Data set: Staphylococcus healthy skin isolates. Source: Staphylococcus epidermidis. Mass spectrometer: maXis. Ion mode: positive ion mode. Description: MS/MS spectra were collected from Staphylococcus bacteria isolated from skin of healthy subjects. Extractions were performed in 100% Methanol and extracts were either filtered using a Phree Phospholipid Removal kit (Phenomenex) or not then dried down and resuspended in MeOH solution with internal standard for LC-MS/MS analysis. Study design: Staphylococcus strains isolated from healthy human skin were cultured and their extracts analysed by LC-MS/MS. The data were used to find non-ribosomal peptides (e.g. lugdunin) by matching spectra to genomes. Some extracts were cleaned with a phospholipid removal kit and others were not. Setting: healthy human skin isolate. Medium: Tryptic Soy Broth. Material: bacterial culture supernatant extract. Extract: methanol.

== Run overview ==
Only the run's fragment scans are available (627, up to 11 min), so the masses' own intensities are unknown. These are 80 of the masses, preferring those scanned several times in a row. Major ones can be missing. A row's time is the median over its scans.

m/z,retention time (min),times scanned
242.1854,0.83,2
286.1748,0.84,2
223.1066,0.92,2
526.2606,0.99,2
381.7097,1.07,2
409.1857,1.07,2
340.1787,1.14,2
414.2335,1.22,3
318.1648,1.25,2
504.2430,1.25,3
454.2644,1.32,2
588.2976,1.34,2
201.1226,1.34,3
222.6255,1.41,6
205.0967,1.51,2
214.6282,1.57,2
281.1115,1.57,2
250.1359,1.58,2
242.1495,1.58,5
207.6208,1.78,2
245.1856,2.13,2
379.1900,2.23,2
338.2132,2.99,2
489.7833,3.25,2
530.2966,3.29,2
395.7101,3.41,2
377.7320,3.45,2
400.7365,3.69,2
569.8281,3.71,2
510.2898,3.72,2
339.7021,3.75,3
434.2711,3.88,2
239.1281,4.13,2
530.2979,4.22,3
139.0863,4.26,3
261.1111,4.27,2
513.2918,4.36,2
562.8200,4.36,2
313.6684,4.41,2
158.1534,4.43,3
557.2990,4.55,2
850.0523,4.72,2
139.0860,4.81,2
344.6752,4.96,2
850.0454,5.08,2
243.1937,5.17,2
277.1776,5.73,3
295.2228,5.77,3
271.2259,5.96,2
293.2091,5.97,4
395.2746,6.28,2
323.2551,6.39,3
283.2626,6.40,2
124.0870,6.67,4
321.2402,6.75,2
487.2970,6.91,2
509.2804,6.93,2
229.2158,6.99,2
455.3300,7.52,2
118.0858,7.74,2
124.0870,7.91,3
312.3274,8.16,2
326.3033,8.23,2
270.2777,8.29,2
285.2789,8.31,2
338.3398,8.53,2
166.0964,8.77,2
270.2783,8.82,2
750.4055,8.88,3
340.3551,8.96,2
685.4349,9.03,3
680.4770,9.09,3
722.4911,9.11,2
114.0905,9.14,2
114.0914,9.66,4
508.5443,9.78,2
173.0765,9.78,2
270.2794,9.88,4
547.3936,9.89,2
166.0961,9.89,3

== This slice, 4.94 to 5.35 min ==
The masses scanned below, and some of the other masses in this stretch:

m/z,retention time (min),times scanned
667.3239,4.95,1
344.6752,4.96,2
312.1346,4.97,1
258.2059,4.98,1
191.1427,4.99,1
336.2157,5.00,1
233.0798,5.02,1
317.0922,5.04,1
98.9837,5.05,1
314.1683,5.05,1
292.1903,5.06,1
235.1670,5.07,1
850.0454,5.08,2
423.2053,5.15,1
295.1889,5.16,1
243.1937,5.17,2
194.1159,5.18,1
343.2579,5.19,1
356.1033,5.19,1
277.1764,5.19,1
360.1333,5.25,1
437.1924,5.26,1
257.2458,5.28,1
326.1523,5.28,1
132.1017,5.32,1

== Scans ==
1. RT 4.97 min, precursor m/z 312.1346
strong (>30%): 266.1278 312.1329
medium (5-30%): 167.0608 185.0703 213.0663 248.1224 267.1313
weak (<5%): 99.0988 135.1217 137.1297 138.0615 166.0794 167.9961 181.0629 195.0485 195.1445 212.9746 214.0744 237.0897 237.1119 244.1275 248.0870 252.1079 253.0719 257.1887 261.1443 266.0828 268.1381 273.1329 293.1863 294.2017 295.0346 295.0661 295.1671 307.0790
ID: Best ion formula, uncertain: C17H18N3O3+.
Peak formulas, by exact mass:
167.0608: C11H7N2+ (C6H11NO3 lost)
185.0703: C11H9N2O+ (C6H9NO2 lost)
213.0663: C12H9N2O2+ (C5H9NO lost)
266.0828: C16H12NO3+ (CH6N2 lost)
266.1278: C16H16N3O+ (CH2O2 lost)
312.1329: precursor

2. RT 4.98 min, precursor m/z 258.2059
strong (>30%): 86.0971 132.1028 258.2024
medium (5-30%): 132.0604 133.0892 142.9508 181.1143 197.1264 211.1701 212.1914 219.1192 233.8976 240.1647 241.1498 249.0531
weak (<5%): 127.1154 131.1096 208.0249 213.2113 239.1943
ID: Small ions: 86.0971 C5H12N+. Possible markers: 86.0971 (leucine or isoleucine immonium). Tentative formulas, best first: C14H28NO3+, score 0.31. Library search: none.

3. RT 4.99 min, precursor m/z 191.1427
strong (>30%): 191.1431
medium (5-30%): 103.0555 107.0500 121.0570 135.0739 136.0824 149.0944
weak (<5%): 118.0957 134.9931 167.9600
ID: Best ion formula, uncertain: C13H19O+.
Peak formulas, by exact mass:
103.0555: C8H7+ (C5H12O lost)
107.0500: C7H7O+ (C6H12 lost)
149.0944: C10H13O+ (C3H6 lost)
191.1431: precursor
Candidates for C13H18O [M+H]+, with the chance of each:
4-[(E)-hept-1-enyl]phenol, CCCCCC=Cc1ccc(O)cc1: 0.12
none of these: 0.88

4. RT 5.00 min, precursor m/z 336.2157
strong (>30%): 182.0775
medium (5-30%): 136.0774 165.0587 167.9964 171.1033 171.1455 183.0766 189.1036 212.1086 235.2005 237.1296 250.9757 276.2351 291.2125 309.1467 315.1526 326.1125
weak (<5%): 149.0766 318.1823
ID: Best ion formula, uncertain: C19H30NO4+. Much of the strong signal is not assigned to this ion.

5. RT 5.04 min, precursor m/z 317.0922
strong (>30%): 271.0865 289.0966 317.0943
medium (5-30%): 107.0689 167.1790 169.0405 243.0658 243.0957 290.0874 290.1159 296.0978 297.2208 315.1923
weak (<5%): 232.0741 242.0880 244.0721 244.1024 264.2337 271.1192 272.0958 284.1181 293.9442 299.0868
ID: Ion C19H13N2O3+, likely [M+H]+ of C19H12N2O3; structure open. A better scan would help confirm this.
Peak formulas, by exact mass:
271.0865: C18H11N2O+ (CH2O2 lost)
289.0966: C18H13N2O2+ (CO lost)
317.0943: precursor
Candidates for C19H12N2O3 [M+H]+, with the chance of each:
1-benzoyl-9H-pyrido[3,4-b]indole-3-carboxylic acid, O=C(O)c1cc2c([nH]c3ccccc32)c(C(=O)c2ccccc2)n1: 0.15
none of these: 0.85

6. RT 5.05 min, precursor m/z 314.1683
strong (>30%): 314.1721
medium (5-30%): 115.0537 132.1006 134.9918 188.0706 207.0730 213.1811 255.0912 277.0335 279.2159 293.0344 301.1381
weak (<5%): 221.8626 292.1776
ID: The ion is C17H25NNaO3+. Another ion of the same compound would help confirm this.

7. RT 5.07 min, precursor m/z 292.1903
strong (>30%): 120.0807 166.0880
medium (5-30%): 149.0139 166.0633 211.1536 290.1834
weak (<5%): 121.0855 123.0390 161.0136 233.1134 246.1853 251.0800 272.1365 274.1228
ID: [M+H]+ of C17H25NO3; best candidate, uncertain: Phe-C8:0, CCCCCCCC(=O)NC(Cc1ccccc1)C(=O)O.
Peak formulas, by exact mass:
120.0807: C8H10N+ (C9H16O3 lost)
166.0880: C9H12NO2+ (C8H14O lost)
Candidates for C17H25NO3 [M+H]+, with the chance of each:
Phe-C8:0, CCCCCCCC(=O)NC(Cc1ccccc1)C(=O)O: 0.52
none of these: 0.48

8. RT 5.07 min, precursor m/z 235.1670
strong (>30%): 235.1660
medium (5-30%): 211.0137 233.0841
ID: Best ion formula, uncertain: C15H23O2+. A better scan would help confirm this.

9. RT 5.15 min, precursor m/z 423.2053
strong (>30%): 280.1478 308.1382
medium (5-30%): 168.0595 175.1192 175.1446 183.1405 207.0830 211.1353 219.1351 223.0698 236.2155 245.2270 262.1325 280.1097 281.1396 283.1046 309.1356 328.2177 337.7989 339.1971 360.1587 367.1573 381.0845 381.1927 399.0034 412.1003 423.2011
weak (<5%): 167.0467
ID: Ion C23H27N4O4+, likely [M+H]+ of C23H26N4O4; structure open. Likely class: Carboxylic acids and derivatives. A better scan would help confirm this.
Peak formulas, by exact mass:
175.1192: C6H15N4O2+
175.1446: C8H19N2O2+
223.0698: C10H11N2O4+
262.1325: C17H16N3+ (C6H11NO4 lost)
281.1396: C16H17N4O+ (C7H10O3 lost)
283.1046: C16H15N2O3+ (C7H12N2O lost)
308.1382: C18H18N3O2+ (C5H9NO2 lost)
381.1927: C21H25N4O3+ (C2H2O lost)
423.2011: precursor
Candidates for C23H26N4O4 [M+H]+, with the chance of each:
CCC(C)C(NC(=O)c1cc2c(cn1)[nH]c1ccccc12)C(=O)N1CCCC1C(=O)O: 0.15
CC(C)CC(NC(=O)c1cc2c(cn1)[nH]c1ccccc12)C(=O)N1CCCC1C(=O)O: 0.12
none of these: 0.73

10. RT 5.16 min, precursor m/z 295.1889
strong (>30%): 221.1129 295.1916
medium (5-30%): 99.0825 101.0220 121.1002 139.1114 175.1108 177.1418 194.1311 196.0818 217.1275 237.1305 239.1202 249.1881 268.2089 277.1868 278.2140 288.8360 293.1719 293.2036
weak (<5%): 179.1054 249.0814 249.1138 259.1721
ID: The ion is C17H27O4+. A better scan would help confirm this.

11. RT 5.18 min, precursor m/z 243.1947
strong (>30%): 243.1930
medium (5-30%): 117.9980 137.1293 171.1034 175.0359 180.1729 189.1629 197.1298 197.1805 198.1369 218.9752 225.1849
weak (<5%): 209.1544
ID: Best ion formula, uncertain: C14H27O3+. A better scan would help confirm this.

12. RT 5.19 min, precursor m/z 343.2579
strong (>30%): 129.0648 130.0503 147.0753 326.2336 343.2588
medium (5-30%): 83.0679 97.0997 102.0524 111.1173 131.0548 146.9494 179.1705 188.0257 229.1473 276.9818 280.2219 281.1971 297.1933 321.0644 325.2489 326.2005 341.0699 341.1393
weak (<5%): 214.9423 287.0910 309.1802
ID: Ion C18H35N2O4+, likely [M+H]+ of C18H34N2O4; structure open.
Peak formulas, by exact mass:
97.0997: C7H13+
111.1173: C8H15+
129.0648: C5H9N2O2+
130.0503: C5H8NO3+
147.0753: C5H11N2O3+ (C13H24O lost)
325.2489: C18H33N2O3+ (H2O lost)
326.2336: C18H32NO4+ (NH3 lost)
343.2588: precursor

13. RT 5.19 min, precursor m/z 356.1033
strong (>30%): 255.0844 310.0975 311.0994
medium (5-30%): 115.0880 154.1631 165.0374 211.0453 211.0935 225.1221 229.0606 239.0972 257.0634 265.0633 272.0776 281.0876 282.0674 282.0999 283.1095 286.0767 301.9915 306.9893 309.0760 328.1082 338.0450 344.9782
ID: Precursor loses CO to 328.1082. Tentative formulas, best first: C16H17F3N3OS+, score 0.89. Top candidate: [M+H]+ of C16H16F3N3OS. Under C16H17F3N3OS+: assigned ions: 328.1082 C15H17F3N3S+, 311.0994 C15H17F2N2OS+, 283.1095 C14H17F2N2S+, 281.0876 C14H12F3N2O+, 225.1221 C12H15F2N2+, 165.0374 C9H9OS+, 115.0880 C5H11N2O+. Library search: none.

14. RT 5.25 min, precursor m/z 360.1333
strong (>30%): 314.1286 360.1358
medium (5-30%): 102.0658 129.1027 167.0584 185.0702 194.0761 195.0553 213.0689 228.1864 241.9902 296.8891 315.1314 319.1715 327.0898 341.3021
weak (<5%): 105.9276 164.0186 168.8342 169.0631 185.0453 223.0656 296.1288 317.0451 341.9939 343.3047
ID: Ion C21H18N3O3+, likely [M+H]+ of C21H17N3O3; structure open.
Peak formulas, by exact mass:
102.0658: C3H8N3O+
167.0584: C11H7N2+ (C10H11NO3 lost)
185.0702: C11H9N2O+ (C10H9NO2 lost)
195.0553: C12H7N2O+ (C9H11NO2 lost)
213.0689: C17H9+ (C4H9N3O3 lost)
314.1286: C20H16N3O+ (CH2O2 lost)
360.1358: precursor

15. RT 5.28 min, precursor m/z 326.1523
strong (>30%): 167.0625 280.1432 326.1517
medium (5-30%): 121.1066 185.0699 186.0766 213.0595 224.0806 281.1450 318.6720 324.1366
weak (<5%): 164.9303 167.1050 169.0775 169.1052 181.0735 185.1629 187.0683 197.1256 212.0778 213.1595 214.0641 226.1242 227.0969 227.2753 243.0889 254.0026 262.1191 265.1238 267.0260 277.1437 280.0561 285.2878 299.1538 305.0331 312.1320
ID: Ion C18H20N3O3+, likely [M+H]+ of C18H19N3O3; structure open. A better scan would help confirm this.
Peak formulas, by exact mass:
169.0775: C11H9N2+ (C7H11NO3 lost)
185.0699: C11H9N2O+ (C7H11NO2 lost)
224.0806: C13H10N3O+ (C5H10O2 lost)
226.1242: C15H16NO+ (C3H4N2O2 lost)
262.1191: C13H16N3O3+ (C5H4 lost)
280.1432: C17H18N3O+ (CH2O2 lost)
312.1320: C17H18N3O3+ (CH2 lost)
326.1517: precursor

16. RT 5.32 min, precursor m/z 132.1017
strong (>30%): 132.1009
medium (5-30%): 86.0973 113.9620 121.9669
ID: Ion C6H14NO2+, likely [M+H]+ of C6H13NO2; structure open.

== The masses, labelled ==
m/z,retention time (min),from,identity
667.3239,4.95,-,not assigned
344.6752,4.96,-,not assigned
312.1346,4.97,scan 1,tentatively C17H18N3O3+
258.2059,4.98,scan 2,not assigned
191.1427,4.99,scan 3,tentatively C13H19O+
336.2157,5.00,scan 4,tentatively C19H30NO4+ (the spectrum may be mixed)
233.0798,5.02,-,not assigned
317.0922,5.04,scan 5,probably C19H12N2O3 [M+H]+
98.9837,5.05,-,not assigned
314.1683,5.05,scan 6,probably C17H25NNaO3+
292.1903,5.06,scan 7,"tentatively Phe-C8:0, C17H25NO3 [M+H]+"
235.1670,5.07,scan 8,tentatively C15H23O2+
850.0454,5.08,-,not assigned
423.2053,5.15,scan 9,probably C23H26N4O4 [M+H]+
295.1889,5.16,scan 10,probably C17H27O4+
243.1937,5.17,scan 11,tentatively C14H27O3+
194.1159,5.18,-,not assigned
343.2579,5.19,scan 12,probably C18H34N2O4 [M+H]+
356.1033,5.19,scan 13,not assigned
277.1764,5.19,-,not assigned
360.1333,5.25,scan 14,probably C21H17N3O3 [M+H]+
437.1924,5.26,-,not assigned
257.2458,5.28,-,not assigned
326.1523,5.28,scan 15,probably C18H19N3O3 [M+H]+
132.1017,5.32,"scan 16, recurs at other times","probably C6H13NO2 [M+H]+ (perhaps background, or a peak's tail)"